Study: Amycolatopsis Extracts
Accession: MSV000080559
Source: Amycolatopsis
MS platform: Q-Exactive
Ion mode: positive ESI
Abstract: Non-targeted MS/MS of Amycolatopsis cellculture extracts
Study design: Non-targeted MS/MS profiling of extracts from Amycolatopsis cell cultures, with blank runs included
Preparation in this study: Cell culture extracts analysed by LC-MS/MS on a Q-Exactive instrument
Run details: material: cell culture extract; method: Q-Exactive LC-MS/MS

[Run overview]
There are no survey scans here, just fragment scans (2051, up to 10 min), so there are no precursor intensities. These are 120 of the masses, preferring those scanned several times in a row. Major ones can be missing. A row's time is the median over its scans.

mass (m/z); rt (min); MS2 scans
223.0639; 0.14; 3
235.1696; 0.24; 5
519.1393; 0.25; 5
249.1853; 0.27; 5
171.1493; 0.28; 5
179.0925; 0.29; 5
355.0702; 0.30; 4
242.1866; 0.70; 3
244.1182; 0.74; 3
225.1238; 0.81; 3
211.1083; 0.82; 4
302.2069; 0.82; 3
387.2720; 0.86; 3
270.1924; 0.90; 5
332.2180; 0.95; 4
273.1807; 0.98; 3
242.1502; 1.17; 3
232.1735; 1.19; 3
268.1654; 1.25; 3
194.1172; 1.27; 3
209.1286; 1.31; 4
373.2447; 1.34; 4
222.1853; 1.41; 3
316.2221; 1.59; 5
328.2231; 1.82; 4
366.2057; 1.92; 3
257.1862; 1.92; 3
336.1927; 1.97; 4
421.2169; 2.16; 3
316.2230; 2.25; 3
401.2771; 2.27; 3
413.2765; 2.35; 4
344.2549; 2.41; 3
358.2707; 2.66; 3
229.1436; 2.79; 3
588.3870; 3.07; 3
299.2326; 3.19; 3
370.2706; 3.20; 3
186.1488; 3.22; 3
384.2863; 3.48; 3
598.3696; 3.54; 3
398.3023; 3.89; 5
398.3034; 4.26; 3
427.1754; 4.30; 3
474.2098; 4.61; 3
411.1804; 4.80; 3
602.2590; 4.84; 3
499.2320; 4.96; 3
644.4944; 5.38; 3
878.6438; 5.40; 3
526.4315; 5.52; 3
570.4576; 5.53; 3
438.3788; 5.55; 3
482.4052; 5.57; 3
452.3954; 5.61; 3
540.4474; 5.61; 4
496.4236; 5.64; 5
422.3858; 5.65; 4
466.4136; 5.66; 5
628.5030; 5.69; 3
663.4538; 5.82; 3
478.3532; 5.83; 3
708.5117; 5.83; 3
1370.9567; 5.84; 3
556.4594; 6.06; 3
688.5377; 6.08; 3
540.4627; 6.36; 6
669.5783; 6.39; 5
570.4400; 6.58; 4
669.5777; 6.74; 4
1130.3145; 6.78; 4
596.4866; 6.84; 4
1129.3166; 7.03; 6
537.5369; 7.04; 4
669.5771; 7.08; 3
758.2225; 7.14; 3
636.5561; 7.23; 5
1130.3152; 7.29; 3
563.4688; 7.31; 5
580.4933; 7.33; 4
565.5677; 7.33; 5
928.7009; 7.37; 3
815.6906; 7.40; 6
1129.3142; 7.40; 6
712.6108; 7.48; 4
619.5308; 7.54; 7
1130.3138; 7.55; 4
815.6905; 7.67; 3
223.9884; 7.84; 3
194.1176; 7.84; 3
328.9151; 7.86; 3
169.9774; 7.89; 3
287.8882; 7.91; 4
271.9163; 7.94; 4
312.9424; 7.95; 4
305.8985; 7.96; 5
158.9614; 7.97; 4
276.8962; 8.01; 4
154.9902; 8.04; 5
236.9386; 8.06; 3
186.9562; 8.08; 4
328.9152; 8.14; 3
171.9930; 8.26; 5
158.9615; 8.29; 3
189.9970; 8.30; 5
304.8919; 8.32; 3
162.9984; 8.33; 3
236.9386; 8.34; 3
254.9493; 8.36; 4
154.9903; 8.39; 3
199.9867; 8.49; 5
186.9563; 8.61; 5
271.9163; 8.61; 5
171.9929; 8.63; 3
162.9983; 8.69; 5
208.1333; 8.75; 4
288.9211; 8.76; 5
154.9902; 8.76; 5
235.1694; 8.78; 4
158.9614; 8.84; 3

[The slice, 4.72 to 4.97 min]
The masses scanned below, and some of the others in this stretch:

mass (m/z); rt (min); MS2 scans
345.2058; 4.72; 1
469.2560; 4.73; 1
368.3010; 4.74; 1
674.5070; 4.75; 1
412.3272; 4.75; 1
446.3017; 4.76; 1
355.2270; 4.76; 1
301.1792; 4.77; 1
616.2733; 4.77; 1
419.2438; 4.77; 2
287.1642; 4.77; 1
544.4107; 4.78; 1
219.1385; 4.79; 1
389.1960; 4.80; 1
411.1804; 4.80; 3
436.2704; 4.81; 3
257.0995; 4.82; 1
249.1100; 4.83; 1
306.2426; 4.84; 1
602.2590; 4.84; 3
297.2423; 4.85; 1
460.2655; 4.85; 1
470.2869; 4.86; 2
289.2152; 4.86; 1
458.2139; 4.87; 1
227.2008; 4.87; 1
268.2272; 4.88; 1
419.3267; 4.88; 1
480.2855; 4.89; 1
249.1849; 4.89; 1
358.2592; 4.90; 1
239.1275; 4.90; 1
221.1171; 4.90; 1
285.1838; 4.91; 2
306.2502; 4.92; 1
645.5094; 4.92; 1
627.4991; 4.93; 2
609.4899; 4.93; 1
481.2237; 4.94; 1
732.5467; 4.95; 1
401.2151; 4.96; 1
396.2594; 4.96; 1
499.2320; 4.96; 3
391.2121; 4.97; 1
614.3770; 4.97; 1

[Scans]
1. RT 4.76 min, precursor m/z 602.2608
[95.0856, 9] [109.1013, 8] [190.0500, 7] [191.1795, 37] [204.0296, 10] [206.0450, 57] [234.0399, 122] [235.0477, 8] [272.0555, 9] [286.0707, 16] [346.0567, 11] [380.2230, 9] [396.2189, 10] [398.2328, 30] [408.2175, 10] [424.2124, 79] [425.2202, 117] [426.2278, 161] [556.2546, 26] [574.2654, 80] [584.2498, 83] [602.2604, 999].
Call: Ion C31H40NO11+, likely [M+H]+ of C31H39NO11; structure open. Estimated probability 0.73.
Fragment ions: 602.2604 = C31H40NO11+ (precursor); 584.2498 = C31H38NO10+; 574.2654 = C30H40NO10+; 556.2546 = C30H38NO9+; 426.2278 = C25H32NO5+; 425.2202 = C25H31NO5+•; 424.2124 = C25H30NO5+; 408.2175 = C25H30NO4+; 398.2328 = C24H32NO4+; 396.2189 = C24H30NO4+; 380.2230 = C24H30NO3+; 346.0567 = C16H12NO8+; 286.0707 = C15H12NO5+; 272.0555 = C14H10NO5+; 234.0399 = C11H8NO5+; 206.0450 = C10H8NO4+; 204.0296 = C10H6NO4+; 191.1795 = C14H23+; 190.0500 = C10H8NO3+; 109.1013 = C8H13+; 95.0856 = C7H11+

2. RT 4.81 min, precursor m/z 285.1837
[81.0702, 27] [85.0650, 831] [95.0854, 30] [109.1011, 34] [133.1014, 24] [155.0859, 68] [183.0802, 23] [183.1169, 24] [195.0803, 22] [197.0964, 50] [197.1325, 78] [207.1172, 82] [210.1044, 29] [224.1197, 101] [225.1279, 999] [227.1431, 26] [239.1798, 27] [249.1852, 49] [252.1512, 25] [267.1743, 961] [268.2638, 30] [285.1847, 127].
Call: The ion is C19H25O2+. Estimated probability 1.00.
Fragment ions: 285.1847 = C19H25O2+ (precursor); 267.1743 = C19H23O+; 225.1279 = C16H17O+; 224.1197 = C16H16O+•; 207.1172 = C16H15+; 197.1325 = C15H17+; 197.0964 = C14H13O+; 155.0859 = C12H11+; 85.0650 = C5H9O+

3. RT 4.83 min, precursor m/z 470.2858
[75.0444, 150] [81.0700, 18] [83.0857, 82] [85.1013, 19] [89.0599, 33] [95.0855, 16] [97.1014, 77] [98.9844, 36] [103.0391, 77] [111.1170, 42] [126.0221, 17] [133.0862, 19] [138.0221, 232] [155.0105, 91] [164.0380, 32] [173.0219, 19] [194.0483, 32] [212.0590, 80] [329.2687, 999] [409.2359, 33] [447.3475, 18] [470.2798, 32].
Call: The ion is C21H45NO8P+. Estimated probability 0.99. Likely class: Glycerophospholipids.
Fragment ions: 329.2687 = C19H37O4+; 155.0105 = C3H8O5P+; 111.1170 = C8H15+; 103.0391 = C4H7O3+; 97.1014 = C7H13+; 83.0857 = C6H11+; 75.0444 = C3H7O2+

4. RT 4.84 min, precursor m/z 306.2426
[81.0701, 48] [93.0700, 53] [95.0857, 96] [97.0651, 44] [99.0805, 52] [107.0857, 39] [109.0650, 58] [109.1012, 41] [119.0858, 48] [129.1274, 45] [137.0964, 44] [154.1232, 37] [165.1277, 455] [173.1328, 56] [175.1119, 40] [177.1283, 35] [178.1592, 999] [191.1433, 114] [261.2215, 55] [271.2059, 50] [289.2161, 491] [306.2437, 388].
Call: The ion is C19H32NO2+. Estimated probability 0.99.
Fragment ions: 306.2437 = C19H32NO2+ (precursor); 289.2161 = C19H29O2+; 271.2059 = C19H27O+; 261.2215 = C18H29O+; 191.1433 = C13H19O+; 178.1592 = C12H20N+; 173.1328 = C13H17+; 165.1277 = C11H17O+; 137.0964 = C9H13O+; 129.1274 = C8H17O+; 119.0858 = C9H11+; 109.1012 = C8H13+; 109.0650 = C7H9O+; 99.0805 = C6H11O+; 97.0651 = C6H9O+; 95.0857 = C7H11+; 93.0700 = C7H9+; 81.0701 = C6H9+

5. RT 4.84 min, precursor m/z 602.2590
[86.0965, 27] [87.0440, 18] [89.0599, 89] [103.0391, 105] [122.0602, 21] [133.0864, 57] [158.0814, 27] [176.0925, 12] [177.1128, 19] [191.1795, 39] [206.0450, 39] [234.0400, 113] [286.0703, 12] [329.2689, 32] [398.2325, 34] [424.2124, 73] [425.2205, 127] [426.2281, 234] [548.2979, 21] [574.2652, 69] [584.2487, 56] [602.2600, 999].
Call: Ion formula probably C31H40NO11+. Estimated probability 0.81.
Fragment ions: 602.2600 = C31H40NO11+ (precursor); 584.2487 = C31H38NO10+; 574.2652 = C30H40NO10+; 426.2281 = C25H32NO5+; 425.2205 = C25H31NO5+•; 424.2124 = C25H30NO5+; 398.2325 = C24H32NO4+; 286.0703 = C15H12NO5+; 234.0400 = C11H8NO5+; 206.0450 = C10H8NO4+; 191.1795 = C14H23+; 177.1128 = C8H17O4+; 176.0925 = C7H14NO4+; 158.0814 = C7H12NO3+; 133.0864 = C6H13O3+; 122.0602 = C7H8NO+; 103.0391 = C4H7O3+; 89.0599 = C4H9O2+; 87.0440 = C4H7O2+; 86.0965 = C5H12N+

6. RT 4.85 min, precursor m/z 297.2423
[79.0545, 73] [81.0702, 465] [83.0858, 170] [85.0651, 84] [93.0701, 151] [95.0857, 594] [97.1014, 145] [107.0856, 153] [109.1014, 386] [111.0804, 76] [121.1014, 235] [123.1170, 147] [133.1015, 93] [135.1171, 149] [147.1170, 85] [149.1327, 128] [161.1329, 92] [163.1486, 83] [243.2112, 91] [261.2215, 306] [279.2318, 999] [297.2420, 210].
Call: The ion is C18H33O3+. Estimated probability 1.00.
Fragment ions: 297.2420 = C18H33O3+ (precursor); 279.2318 = C18H31O2+; 261.2215 = C18H29O+; 243.2112 = C18H27+; 163.1486 = C12H19+; 161.1329 = C12H17+; 149.1327 = C11H17+; 147.1170 = C11H15+; 135.1171 = C10H15+; 133.1015 = C10H13+; 123.1170 = C9H15+; 121.1014 = C9H13+; 111.0804 = C7H11O+; 109.1014 = C8H13+; 107.0856 = C8H11+; 97.1014 = C7H13+; 95.0857 = C7H11+; 93.0701 = C7H9+; 85.0651 = C5H9O+; 83.0858 = C6H11+; 81.0702 = C6H9+; 79.0545 = C6H7+

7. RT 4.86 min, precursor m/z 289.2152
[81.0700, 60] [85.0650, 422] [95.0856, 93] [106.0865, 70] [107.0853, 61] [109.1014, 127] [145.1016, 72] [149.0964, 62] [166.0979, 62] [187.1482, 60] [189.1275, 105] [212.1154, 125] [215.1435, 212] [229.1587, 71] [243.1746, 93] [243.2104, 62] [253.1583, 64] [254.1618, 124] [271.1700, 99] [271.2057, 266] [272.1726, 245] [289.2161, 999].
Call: The ion is C19H29O2+. Estimated probability 1.00.
Fragment ions: 289.2161 = C19H29O2+ (precursor); 271.2057 = C19H27O+; 243.2104 = C18H27+; 243.1746 = C17H23O+; 229.1587 = C16H21O+; 215.1435 = C15H19O+; 189.1275 = C13H17O+; 187.1482 = C14H19+; 149.0964 = C10H13O+; 145.1016 = C11H13+; 109.1014 = C8H13+; 107.0853 = C8H11+; 95.0856 = C7H11+; 85.0650 = C5H9O+; 81.0700 = C6H9+

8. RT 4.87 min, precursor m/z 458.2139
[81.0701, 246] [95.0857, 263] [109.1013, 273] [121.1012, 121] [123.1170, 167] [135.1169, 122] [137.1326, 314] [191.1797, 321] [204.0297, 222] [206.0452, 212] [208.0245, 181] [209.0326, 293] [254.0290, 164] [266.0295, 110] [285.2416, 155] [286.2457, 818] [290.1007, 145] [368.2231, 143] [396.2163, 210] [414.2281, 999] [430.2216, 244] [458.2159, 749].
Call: Small ions: 137.1326 C10H17+, 135.1169 C10H15+, 123.1170 C9H15+, 121.1012 C9H13+, 109.1013 C8H13+, 95.0857 C7H11+, 81.0701 C6H9+.

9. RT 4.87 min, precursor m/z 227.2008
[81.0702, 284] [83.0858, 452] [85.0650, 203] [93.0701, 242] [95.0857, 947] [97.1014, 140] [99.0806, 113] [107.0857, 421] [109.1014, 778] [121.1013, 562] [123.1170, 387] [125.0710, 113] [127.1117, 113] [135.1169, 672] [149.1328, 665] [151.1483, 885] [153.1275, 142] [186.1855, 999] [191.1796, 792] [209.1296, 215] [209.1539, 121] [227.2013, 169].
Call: Ion C14H27O2+, likely [M+H]+ of C14H26O2; structure open. Estimated probability 0.98.
Fragment ions: 227.2013 = C14H27O2+ (precursor); 191.1796 = C14H23+; 153.1275 = C10H17O+; 151.1483 = C11H19+; 149.1328 = C11H17+; 127.1117 = C8H15O+; 123.1170 = C9H15+; 121.1013 = C9H13+; 109.1014 = C8H13+; 107.0857 = C8H11+; 99.0806 = C6H11O+; 97.1014 = C7H13+; 95.0857 = C7H11+; 93.0701 = C7H9+; 85.0650 = C5H9O+; 83.0858 = C6H11+; 81.0702 = C6H9+

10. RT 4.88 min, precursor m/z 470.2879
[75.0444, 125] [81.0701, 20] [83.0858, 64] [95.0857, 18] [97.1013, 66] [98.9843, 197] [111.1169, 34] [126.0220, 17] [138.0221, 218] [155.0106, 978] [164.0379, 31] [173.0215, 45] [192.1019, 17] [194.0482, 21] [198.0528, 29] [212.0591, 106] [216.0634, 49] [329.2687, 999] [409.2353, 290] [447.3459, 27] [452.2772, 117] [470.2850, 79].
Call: Tentatively the lipid LPE 16:0;O (C21H44NO8P, [M+H]+). Estimated probability 0.82.
Fragment ions: 470.2850 = C21H45NO8P+ (precursor); 452.2772 = C21H43NO7P+; 409.2353 = C19H38O7P+; 329.2687 = C19H37O4+; 216.0634 = C5H15NO6P+; 212.0591 = C10H13O3P+•; 173.0215 = C3H10O6P+; 155.0106 = C3H8O5P+; 98.9843 = H4O4P+; 97.1013 = C7H13+; 83.0858 = C6H11+; 75.0444 = C3H7O2+

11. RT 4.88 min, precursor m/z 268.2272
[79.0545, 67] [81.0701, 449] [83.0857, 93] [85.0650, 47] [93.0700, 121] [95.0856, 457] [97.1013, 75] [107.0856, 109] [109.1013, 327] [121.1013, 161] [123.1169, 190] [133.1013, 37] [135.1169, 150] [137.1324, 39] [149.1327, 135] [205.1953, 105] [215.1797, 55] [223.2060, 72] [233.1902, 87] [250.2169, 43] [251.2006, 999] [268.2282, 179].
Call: The ion is C16H30NO2+. Estimated probability 0.97.
Fragment ions: 268.2282 = C16H30NO2+ (precursor); 251.2006 = C16H27O2+; 250.2169 = C16H28NO+; 233.1902 = C16H25O+; 223.2060 = C15H27O+; 215.1797 = C16H23+; 205.1953 = C15H25+; 149.1327 = C11H17+; 135.1169 = C10H15+; 123.1169 = C9H15+; 121.1013 = C9H13+; 109.1013 = C8H13+; 107.0856 = C8H11+; 97.1013 = C7H13+; 95.0856 = C7H11+; 93.0700 = C7H9+; 85.0650 = C5H9O+; 83.0857 = C6H11+; 81.0701 = C6H9+; 79.0545 = C6H7+

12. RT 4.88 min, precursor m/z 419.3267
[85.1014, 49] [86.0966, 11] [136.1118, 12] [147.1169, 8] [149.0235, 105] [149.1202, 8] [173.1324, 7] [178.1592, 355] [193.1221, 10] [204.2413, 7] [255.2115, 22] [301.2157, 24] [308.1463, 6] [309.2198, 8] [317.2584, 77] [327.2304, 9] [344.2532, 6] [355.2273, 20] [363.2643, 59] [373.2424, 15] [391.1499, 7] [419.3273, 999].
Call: Ion formula probably C25H43N2O3+. Estimated probability 0.84.
Fragment ions: 419.3273 = C25H43N2O3+ (precursor); 363.2643 = C21H35N2O3+; 317.2584 = C20H33N2O+; 301.2157 = C20H29O2+; 255.2115 = C19H27+; 178.1592 = C12H20N+; 149.0235 = C8H5O3+; 85.1014 = C6H13+

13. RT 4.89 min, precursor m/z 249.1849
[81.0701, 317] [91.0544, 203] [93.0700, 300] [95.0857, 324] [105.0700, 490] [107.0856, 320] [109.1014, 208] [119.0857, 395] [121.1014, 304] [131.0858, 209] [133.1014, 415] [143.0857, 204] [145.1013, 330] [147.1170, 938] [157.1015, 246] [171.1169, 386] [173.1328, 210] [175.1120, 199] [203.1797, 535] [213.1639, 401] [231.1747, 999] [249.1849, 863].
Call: The ion is C16H25O2+. Estimated probability 1.00.
Fragment ions: 249.1849 = C16H25O2+ (precursor); 231.1747 = C16H23O+; 213.1639 = C16H21+; 203.1797 = C15H23+; 175.1120 = C12H15O+; 173.1328 = C13H17+; 171.1169 = C13H15+; 147.1170 = C11H15+; 145.1013 = C11H13+; 133.1014 = C10H13+; 131.0858 = C10H11+; 121.1014 = C9H13+; 119.0857 = C9H11+; 109.1014 = C8H13+; 107.0856 = C8H11+; 105.0700 = C8H9+; 95.0857 = C7H11+; 93.0700 = C7H9+; 91.0544 = C7H7+; 81.0701 = C6H9+

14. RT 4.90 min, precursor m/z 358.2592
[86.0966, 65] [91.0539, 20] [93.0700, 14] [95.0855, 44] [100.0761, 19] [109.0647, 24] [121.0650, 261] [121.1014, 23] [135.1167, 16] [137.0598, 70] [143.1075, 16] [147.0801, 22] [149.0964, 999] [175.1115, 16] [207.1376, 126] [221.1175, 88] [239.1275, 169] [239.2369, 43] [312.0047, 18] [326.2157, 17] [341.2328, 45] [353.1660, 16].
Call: Ion formula probably C19H36NO5+. This ion alone may not settle the call. Estimated probability 0.75.
Fragment ions: 341.2328 = C19H33O5+; 239.2369 = C16H31O+; 149.0964 = C10H13O+; 137.0598 = C8H9O2+; 121.0650 = C8H9O+; 95.0855 = C7H11+

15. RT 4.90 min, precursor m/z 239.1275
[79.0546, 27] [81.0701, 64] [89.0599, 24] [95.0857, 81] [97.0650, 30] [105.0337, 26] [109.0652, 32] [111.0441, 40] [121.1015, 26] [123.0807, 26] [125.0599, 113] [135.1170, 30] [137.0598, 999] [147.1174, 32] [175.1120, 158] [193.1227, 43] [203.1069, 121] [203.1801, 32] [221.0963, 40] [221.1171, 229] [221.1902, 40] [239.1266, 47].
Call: The ion is C13H19O4+. Estimated probability 1.00.
Fragment ions: 239.1266 = C13H19O4+ (precursor); 221.1171 = C13H17O3+; 203.1069 = C13H15O2+; 193.1227 = C12H17O2+; 175.1120 = C12H15O+; 137.0598 = C8H9O2+; 125.0599 = C7H9O2+; 95.0857 = C7H11+; 81.0701 = C6H9+

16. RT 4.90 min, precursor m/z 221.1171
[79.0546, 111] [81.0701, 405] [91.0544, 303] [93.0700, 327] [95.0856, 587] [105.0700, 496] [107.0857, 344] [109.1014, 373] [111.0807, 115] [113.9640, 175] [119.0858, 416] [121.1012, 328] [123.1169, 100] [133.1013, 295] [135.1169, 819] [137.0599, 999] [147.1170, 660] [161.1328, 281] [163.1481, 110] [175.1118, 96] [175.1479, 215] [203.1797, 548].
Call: The ion is C13H17O3+. Estimated probability 0.99.
Fragment ions: 175.1118 = C12H15O+; 147.1170 = C11H15+; 137.0599 = C8H9O2+; 135.1169 = C10H15+; 133.1013 = C10H13+; 123.1169 = C9H15+; 121.1012 = C9H13+; 119.0858 = C9H11+; 111.0807 = C7H11O+; 109.1014 = C8H13+; 107.0857 = C8H11+; 105.0700 = C8H9+; 95.0856 = C7H11+; 93.0700 = C7H9+; 91.0544 = C7H7+; 81.0701 = C6H9+; 79.0546 = C6H7+

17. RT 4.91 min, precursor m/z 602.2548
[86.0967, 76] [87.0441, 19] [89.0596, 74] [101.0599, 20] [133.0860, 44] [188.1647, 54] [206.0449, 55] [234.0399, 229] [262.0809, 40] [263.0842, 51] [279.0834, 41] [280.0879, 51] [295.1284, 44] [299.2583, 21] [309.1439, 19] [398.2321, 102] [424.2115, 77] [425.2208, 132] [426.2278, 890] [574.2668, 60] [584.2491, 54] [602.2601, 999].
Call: Small ions: 89.0596 C4H9O2+, 86.0967 C5H12N+.

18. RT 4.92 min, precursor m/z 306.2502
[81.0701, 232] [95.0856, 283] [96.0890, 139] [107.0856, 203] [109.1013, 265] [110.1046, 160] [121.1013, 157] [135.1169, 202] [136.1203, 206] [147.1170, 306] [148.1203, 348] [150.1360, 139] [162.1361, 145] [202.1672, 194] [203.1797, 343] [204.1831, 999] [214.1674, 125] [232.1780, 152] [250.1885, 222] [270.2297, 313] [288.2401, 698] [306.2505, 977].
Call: Losses from the precursor: H2O to 288.2401, 2 H2O to 270.2297, C4H8 to 250.1885. Small ions: 109.1013 C8H13+, 95.0856 C7H11+, 81.0701 C6H9+.

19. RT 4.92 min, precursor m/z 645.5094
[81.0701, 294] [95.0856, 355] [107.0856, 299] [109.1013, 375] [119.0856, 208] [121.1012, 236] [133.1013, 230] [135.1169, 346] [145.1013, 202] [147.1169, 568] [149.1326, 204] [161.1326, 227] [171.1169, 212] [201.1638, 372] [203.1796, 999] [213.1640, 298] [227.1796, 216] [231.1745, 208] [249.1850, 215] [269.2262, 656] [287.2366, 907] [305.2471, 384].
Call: The ion is C40H69O6+. Estimated probability 0.97.
Fragment ions: 305.2471 = C20H33O2+; 287.2366 = C20H31O+; 269.2262 = C20H29+; 249.1850 = C16H25O2+; 231.1745 = C16H23O+; 227.1796 = C17H23+; 213.1640 = C16H21+; 203.1796 = C15H23+; 201.1638 = C15H21+; 171.1169 = C13H15+; 161.1326 = C12H17+; 149.1326 = C11H17+; 147.1169 = C11H15+; 145.1013 = C11H13+; 135.1169 = C10H15+; 133.1013 = C10H13+; 121.1012 = C9H13+; 119.0856 = C9H11+; 109.1013 = C8H13+; 107.0856 = C8H11+; 95.0856 = C7H11+; 81.0701 = C6H9+

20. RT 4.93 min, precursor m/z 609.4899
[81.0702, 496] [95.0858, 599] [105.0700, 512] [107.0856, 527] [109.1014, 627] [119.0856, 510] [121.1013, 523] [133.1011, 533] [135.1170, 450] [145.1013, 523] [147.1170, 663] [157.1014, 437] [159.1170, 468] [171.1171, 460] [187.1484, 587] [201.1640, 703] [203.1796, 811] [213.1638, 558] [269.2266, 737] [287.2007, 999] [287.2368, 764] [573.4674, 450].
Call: The ion is C40H65O4+. Estimated probability 0.99.
Fragment ions: 573.4674 = C40H61O2+; 287.2368 = C20H31O+; 287.2007 = C19H27O2+; 269.2266 = C20H29+; 213.1638 = C16H21+; 203.1796 = C15H23+; 201.1640 = C15H21+; 187.1484 = C14H19+; 171.1171 = C13H15+; 159.1170 = C12H15+; 157.1014 = C12H13+; 147.1170 = C11H15+; 145.1013 = C11H13+; 135.1170 = C10H15+; 133.1011 = C10H13+; 121.1013 = C9H13+; 119.0856 = C9H11+; 109.1014 = C8H13+; 107.0856 = C8H11+; 105.0700 = C8H9+; 95.0858 = C7H11+; 81.0702 = C6H9+

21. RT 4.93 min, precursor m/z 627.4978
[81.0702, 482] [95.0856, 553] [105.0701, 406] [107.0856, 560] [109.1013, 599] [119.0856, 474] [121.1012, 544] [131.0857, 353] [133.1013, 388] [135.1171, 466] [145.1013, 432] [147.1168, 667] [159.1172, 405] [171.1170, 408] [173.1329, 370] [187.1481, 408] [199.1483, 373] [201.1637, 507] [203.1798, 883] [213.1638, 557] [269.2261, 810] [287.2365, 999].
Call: Ion C40H67O5+, likely [M+H]+ of C40H66O5; structure open. Estimated probability 0.76.
Fragment ions: 287.2365 = C20H31O+; 269.2261 = C20H29+; 213.1638 = C16H21+; 203.1798 = C15H23+; 201.1637 = C15H21+; 199.1483 = C15H19+; 187.1481 = C14H19+; 173.1329 = C13H17+; 171.1170 = C13H15+; 159.1172 = C12H15+; 147.1168 = C11H15+; 145.1013 = C11H13+; 135.1171 = C10H15+; 133.1013 = C10H13+; 131.0857 = C10H11+; 121.1012 = C9H13+; 119.0856 = C9H11+; 109.1013 = C8H13+; 107.0856 = C8H11+; 105.0701 = C8H9+; 95.0856 = C7H11+; 81.0702 = C6H9+

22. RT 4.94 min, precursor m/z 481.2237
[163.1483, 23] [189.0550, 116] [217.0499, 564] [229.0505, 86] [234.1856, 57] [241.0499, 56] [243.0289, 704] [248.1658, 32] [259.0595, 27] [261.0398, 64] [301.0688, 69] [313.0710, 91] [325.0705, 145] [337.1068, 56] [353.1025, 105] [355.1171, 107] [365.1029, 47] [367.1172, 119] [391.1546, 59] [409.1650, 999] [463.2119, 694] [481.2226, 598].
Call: The ion is best explained as C28H33O7+.
Fragment ions: 481.2226 = C28H33O7+ (precursor); 463.2119 = C28H31O6+; 409.1650 = C24H25O6+; 391.1546 = C24H23O5+; 367.1172 = C21H19O6+; 365.1029 = C21H17O6+; 355.1171 = C20H19O6+; 353.1025 = C20H17O6+; 337.1068 = C20H17O5+; 325.0705 = C18H13O6+; 313.0710 = C17H13O6+; 261.0398 = C13H9O6+; 243.0289 = C13H7O5+; 241.0499 = C14H9O4+; 229.0505 = C13H9O4+; 217.0499 = C12H9O4+; 189.0550 = C11H9O3+

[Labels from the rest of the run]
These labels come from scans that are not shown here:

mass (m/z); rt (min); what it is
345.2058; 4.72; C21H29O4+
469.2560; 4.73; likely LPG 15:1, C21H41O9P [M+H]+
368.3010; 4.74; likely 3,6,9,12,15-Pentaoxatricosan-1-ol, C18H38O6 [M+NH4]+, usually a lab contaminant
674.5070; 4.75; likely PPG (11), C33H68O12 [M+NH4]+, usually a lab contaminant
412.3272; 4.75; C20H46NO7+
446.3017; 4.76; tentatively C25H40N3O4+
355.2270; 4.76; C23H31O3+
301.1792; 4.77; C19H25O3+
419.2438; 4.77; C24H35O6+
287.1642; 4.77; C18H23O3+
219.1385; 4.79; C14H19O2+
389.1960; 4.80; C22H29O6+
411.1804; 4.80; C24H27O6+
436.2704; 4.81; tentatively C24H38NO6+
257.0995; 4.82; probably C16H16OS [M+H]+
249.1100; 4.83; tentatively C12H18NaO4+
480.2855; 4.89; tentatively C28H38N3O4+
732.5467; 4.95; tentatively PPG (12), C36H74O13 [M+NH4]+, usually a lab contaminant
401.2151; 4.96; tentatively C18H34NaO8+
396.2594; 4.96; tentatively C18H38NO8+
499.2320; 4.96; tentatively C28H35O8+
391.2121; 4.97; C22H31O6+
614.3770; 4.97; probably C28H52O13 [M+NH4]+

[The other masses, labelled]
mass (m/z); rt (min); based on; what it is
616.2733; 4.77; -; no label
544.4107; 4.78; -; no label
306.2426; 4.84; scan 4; C19H32NO2+
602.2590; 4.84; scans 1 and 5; probably C31H39NO11 [M+H]+
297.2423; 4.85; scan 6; C18H33O3+
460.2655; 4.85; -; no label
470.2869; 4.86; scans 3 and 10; tentatively LPE 16:0;O, C21H44NO8P [M+H]+
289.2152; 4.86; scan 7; C19H29O2+
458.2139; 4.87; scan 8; no label
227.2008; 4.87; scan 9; probably C14H26O2 [M+H]+
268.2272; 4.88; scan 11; C16H30NO2+
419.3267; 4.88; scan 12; tentatively C25H43N2O3+
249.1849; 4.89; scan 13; C16H25O2+
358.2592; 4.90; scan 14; tentatively C19H36NO5+
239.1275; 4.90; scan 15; C13H19O4+
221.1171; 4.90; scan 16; C13H17O3+
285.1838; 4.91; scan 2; C19H25O2+
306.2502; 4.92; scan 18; no label
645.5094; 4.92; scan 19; C40H69O6+
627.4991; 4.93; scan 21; probably C40H66O5 [M+H]+
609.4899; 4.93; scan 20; C40H65O4+
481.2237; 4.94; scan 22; C28H33O7+